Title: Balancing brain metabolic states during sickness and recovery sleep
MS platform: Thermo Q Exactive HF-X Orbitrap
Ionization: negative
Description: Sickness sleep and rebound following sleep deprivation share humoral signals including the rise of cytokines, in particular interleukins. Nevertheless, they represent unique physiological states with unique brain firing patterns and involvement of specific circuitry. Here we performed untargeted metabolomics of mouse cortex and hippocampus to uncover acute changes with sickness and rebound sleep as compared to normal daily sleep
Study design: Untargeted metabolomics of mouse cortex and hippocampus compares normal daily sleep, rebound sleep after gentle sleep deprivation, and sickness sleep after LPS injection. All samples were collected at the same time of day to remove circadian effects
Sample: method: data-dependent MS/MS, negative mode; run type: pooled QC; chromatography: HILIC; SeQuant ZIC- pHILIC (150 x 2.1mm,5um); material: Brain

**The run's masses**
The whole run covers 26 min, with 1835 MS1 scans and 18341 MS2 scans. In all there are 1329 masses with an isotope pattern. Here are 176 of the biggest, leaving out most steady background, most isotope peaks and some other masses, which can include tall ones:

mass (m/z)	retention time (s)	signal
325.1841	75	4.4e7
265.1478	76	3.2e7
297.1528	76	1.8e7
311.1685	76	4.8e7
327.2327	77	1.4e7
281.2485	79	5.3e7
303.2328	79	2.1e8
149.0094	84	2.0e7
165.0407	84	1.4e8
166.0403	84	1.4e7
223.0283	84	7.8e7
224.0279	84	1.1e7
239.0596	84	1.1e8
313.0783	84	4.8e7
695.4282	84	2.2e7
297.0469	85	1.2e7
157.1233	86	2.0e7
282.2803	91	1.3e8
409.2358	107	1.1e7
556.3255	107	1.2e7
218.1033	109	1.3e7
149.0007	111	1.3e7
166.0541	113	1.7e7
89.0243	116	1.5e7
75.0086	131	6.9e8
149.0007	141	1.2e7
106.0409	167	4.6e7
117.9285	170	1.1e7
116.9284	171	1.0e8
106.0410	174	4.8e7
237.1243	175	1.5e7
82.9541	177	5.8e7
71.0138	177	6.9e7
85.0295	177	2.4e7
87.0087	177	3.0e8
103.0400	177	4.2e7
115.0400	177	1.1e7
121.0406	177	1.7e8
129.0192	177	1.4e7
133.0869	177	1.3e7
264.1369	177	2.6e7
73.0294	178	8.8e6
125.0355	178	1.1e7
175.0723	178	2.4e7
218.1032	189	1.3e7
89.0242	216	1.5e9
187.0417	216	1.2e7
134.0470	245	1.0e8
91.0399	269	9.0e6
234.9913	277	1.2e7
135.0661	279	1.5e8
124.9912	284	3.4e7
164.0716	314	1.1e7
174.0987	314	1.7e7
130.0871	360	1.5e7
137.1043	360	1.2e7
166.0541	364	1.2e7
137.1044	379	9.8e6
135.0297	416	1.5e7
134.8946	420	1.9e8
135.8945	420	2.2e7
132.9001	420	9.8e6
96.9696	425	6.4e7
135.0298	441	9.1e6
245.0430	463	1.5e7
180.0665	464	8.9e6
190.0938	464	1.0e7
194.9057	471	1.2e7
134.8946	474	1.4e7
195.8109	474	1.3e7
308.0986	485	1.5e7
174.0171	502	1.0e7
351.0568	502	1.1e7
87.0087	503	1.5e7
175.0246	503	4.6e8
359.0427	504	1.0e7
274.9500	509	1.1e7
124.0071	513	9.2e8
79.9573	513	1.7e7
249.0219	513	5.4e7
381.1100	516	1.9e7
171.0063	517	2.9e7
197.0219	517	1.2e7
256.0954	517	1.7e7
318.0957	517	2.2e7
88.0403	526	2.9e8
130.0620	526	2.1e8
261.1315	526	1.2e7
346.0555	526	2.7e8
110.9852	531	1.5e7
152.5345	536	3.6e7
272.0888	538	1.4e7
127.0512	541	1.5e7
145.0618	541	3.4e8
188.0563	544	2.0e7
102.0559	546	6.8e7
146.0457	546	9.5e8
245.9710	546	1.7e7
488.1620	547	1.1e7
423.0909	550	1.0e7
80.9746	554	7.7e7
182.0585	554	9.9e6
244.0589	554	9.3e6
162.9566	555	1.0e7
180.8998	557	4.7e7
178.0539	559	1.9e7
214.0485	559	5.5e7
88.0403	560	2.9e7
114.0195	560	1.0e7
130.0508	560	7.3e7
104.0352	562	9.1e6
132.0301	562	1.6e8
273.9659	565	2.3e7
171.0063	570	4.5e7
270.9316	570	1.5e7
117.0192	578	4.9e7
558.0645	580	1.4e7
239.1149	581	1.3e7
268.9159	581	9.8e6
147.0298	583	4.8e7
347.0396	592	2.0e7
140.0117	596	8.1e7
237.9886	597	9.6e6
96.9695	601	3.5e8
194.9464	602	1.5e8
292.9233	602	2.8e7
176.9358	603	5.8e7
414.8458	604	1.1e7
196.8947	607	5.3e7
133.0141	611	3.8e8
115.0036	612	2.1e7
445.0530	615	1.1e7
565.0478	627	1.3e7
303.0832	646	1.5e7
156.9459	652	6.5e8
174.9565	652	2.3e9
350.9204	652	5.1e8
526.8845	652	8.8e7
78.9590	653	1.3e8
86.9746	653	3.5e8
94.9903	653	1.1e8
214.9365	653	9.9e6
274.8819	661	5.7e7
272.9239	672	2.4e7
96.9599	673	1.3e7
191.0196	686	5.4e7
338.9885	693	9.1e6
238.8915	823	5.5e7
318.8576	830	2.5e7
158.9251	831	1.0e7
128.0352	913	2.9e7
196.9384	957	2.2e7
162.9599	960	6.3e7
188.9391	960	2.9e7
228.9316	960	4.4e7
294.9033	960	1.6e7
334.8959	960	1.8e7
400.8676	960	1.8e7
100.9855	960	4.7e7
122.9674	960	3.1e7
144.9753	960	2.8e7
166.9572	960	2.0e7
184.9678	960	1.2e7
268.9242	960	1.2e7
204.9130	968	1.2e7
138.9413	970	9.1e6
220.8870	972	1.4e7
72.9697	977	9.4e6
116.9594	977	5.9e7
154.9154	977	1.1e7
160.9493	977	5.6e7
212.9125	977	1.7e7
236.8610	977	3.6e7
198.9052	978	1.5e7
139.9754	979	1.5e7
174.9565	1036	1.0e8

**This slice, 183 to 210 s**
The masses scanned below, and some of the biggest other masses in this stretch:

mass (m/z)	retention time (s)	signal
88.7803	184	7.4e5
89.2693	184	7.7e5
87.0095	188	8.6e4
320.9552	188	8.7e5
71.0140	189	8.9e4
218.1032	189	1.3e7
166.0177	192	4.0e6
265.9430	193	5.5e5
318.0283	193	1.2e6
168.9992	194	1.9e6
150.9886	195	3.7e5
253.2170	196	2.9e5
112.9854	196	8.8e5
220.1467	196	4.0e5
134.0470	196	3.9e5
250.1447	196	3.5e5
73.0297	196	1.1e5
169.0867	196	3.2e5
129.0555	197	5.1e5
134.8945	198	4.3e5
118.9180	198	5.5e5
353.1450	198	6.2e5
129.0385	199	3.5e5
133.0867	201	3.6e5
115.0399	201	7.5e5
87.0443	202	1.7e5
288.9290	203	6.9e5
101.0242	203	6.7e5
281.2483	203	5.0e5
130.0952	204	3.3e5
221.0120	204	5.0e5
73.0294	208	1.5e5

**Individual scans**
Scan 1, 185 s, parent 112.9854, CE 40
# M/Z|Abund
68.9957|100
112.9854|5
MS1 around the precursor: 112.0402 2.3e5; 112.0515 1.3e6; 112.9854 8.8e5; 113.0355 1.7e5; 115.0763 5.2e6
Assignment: Tentatively Trifluoroacetic acid, O=C(O)C(F)(F)F or a related isomer (C2HF3O2, [M-H]-). Class: Carboxylic acids and derivatives.
Peaks: 68.9957 CF3- (loss of CO2) | 112.9854 precursor
Possible structures for C2HF3O2 [M-H]- (probability): Trifluoroacetic acid, O=C(O)C(F)(F)F, p=49% | not listed, p=51%

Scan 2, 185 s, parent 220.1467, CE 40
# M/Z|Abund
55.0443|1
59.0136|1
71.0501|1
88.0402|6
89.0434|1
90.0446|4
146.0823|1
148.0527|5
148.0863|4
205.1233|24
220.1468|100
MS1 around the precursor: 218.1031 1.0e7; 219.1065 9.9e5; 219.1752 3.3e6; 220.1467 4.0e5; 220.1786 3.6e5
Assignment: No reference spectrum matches. Formula: undetermined. By mass alone: 71.0501 C4H7O-. The spectrum may be mixed.

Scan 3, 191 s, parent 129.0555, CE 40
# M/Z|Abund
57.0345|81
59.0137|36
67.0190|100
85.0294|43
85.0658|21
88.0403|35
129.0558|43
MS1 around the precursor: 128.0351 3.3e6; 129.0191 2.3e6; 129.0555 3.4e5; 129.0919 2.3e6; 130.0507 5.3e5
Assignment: The ion is C6H9O3-.
Peaks: 57.0345 C3H5O- (loss of C3H4O2) | 59.0137 C2H3O2- (loss of C4H6O) | 67.0190 C4H3O- (loss of C2H6O2) | 85.0294 C4H5O2- (loss of C2H4O) | 85.0658 C5H9O- (loss of CO2) | 129.0558 precursor

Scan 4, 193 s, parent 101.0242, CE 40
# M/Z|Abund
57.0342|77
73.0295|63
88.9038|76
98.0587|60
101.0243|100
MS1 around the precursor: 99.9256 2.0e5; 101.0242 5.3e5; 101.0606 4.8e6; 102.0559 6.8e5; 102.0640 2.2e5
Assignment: The ion is C4H5O3-.
Peaks: 57.0342 C3H5O- (loss of CO2) | 73.0295 C3H5O2- (loss of CO) | 101.0243 precursor

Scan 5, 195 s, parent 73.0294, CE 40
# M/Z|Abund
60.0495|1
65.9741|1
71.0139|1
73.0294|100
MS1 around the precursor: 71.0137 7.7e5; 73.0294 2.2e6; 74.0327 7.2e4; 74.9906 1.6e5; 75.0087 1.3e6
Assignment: Ion C3H5O2-, likely [M-H]- of C3H6O2; structure open.

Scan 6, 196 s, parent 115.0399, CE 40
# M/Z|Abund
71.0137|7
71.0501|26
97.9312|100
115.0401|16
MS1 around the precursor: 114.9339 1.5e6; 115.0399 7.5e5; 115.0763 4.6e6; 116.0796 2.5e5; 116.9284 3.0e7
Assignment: Ion C5H7O3-, likely [M-H]- of C5H8O3; structure open. The spectrum may be mixed.

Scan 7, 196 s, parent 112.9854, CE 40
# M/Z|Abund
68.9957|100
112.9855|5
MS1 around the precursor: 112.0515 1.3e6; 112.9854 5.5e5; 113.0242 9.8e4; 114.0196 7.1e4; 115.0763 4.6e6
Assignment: Tentatively Trifluoroacetic acid, O=C(O)C(F)(F)F or a related isomer (C2HF3O2, [M-H]-). Class: Carboxylic acids and derivatives.
Peaks: 68.9957 CF3- (loss of CO2) | 112.9855 precursor
Possible structures for C2HF3O2 [M-H]- (probability): Trifluoroacetic acid, O=C(O)C(F)(F)F, p=49% | not listed, p=51%

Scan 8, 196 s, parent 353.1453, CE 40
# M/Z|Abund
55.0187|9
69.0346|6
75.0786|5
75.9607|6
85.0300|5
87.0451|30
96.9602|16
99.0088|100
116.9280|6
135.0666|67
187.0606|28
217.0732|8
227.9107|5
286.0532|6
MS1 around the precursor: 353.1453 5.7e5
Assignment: The ion is C14H25O10-.
Peaks: 55.0187 C3H3O- | 69.0346 C4H5O- | 85.0300 C4H5O2- | 87.0451 C4H7O2- | 99.0088 C4H3O3- | 135.0666 C5H11O4- | 187.0606 C8H11O5-

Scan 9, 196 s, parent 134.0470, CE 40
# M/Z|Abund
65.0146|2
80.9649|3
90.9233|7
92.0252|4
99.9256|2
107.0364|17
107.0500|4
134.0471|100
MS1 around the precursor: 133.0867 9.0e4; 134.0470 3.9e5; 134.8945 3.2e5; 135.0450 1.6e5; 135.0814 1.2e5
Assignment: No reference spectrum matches. Formula: undetermined. Mass differences fit HCN to 107.0364. By mass alone: 107.0364 C4H3N4-, 92.0252 C4H2N3-.

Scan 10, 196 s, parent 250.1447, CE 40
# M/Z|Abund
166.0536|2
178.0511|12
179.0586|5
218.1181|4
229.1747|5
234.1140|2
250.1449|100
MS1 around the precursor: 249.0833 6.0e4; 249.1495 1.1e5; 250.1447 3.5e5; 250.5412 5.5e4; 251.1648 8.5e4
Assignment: Ion C14H20NO3-, likely [M-H]- of C14H21NO3; structure open.
Peaks: 178.0511 C9H8NO3- (loss of C5H12) | 179.0586 C9H9NO3-• | 218.1181 C13H16NO2- (loss of CH4O) | 234.1140 C13H16NO3- (loss of CH4) | 250.1449 precursor

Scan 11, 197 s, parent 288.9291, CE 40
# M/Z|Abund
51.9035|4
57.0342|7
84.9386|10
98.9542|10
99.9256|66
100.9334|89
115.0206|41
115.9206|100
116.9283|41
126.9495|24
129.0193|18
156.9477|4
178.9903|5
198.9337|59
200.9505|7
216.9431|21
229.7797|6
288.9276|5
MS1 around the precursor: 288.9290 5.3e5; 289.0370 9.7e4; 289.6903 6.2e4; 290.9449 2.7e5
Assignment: Likely inorganic or metal-containing ion.

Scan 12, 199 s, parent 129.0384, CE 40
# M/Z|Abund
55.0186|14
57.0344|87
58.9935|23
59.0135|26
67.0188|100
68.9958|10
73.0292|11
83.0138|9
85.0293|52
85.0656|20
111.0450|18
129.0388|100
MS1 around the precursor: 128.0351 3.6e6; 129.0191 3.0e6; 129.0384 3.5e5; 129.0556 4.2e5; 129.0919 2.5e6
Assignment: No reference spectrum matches. Formula: undetermined. By mass alone: 67.0188 C4H3O-, 57.0344 C3H5O-, 55.0186 C3H3O-. The spectrum may be mixed.

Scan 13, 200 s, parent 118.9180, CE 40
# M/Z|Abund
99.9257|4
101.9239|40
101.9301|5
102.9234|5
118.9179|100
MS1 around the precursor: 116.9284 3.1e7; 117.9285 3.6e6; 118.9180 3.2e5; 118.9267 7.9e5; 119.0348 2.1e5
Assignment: Likely inorganic or metal-containing ion. The spectrum may be mixed.

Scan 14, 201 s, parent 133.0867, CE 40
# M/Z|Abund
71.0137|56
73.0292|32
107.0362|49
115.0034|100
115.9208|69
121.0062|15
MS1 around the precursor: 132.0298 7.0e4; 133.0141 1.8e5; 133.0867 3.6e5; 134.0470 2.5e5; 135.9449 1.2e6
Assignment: Tentative composition C6H13O3-.

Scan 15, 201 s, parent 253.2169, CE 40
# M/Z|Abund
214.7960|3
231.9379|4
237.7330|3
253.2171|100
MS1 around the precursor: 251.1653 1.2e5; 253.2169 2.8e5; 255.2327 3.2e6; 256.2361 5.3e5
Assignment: Tentative composition C16H29O2-.

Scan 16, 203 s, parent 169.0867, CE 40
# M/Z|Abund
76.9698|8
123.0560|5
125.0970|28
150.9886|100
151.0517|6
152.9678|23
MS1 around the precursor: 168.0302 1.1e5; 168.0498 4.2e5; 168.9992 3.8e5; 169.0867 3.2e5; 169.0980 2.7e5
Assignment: The ion is C9H13O3-. A better scan would help confirm this. Much of the strong signal is not assigned to this ion. The spectrum may be mixed.

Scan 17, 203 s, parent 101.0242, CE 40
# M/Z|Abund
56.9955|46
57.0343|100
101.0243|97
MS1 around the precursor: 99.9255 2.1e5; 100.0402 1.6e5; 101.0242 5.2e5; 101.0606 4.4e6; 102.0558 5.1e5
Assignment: The ion is C4H5O3-. A better scan would help confirm this. The spectrum may be mixed.
Peaks: 57.0343 C3H5O- (loss of CO2) | 101.0243 precursor

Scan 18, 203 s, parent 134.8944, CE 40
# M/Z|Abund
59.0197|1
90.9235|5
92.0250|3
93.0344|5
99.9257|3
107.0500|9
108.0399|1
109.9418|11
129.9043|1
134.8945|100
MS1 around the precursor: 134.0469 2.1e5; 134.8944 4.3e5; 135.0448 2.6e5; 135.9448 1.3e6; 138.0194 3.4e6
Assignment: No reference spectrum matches. Formula: undetermined.

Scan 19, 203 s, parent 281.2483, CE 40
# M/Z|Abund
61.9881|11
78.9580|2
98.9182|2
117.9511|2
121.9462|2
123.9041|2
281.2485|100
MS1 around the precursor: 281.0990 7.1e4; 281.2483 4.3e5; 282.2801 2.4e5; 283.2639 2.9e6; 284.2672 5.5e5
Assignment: Tentative composition C18H33O2-.

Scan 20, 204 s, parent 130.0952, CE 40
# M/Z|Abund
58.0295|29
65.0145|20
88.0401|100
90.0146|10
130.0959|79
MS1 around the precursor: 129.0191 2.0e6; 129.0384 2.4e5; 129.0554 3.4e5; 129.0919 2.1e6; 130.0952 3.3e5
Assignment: Tentative composition C7H13O2-. The selected precursor is its M+1 isotope peak.

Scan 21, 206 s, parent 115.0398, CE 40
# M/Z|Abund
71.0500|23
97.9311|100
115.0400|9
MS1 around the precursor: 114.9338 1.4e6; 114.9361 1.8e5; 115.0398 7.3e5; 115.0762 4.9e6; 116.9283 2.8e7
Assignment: Ion C5H7O3-, likely [M-H]- of C5H8O3; structure open. The spectrum may be mixed.

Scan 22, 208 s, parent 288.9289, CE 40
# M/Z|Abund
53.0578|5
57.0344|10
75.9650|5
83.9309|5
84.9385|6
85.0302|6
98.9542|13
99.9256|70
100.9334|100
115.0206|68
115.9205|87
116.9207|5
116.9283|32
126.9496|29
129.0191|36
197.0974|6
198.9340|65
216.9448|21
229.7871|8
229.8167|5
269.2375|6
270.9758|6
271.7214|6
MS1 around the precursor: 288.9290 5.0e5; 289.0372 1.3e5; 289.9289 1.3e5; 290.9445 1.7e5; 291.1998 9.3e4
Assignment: Likely inorganic or metal-containing ion.

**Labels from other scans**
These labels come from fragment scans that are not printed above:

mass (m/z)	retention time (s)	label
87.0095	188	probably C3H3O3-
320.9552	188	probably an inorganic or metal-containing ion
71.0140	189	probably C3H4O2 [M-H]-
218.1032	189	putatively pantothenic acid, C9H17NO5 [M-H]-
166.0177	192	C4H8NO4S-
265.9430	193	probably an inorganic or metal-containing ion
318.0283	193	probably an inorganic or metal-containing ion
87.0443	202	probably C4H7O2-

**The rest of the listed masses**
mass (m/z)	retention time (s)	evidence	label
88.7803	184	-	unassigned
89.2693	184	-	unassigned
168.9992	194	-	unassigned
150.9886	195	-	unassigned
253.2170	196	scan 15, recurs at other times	tentatively C16H29O2- (perhaps background, or a peak's tail)
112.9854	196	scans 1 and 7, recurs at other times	tentatively Trifluoroacetic acid or an isomer, C2HF3O2 [M-H]-, usually a lab contaminant (perhaps background, or a peak's tail)
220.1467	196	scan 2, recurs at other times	unassigned (perhaps background, or a peak's tail)
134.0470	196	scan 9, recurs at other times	unassigned (perhaps background, or a peak's tail)
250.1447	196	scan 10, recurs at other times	probably C14H21NO3 [M-H]- (perhaps background, or a peak's tail)
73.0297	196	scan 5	probably C3H6O2 [M-H]-
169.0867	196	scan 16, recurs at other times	probably C9H13O3- (the spectrum may be mixed) (perhaps background, or a peak's tail)
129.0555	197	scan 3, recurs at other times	C6H9O3- (perhaps background, or a peak's tail)
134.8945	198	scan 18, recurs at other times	unassigned (perhaps background, or a peak's tail)
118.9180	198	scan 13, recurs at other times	probably an inorganic or metal-containing ion (perhaps background, or a peak's tail)
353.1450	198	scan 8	C14H25O10-
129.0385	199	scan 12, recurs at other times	unassigned (perhaps background, or a peak's tail)
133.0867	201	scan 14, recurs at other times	tentatively C6H13O3- (perhaps background, or a peak's tail)
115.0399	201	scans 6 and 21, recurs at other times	probably C5H8O3 [M-H]- (the spectrum may be mixed) (perhaps background, or a peak's tail)
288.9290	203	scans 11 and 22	probably an inorganic or metal-containing ion
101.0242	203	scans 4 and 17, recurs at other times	C4H5O3- (perhaps background, or a peak's tail)
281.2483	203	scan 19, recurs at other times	tentatively C18H33O2- (perhaps background, or a peak's tail)
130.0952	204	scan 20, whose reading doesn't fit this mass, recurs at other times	unassigned (perhaps background, or a peak's tail)
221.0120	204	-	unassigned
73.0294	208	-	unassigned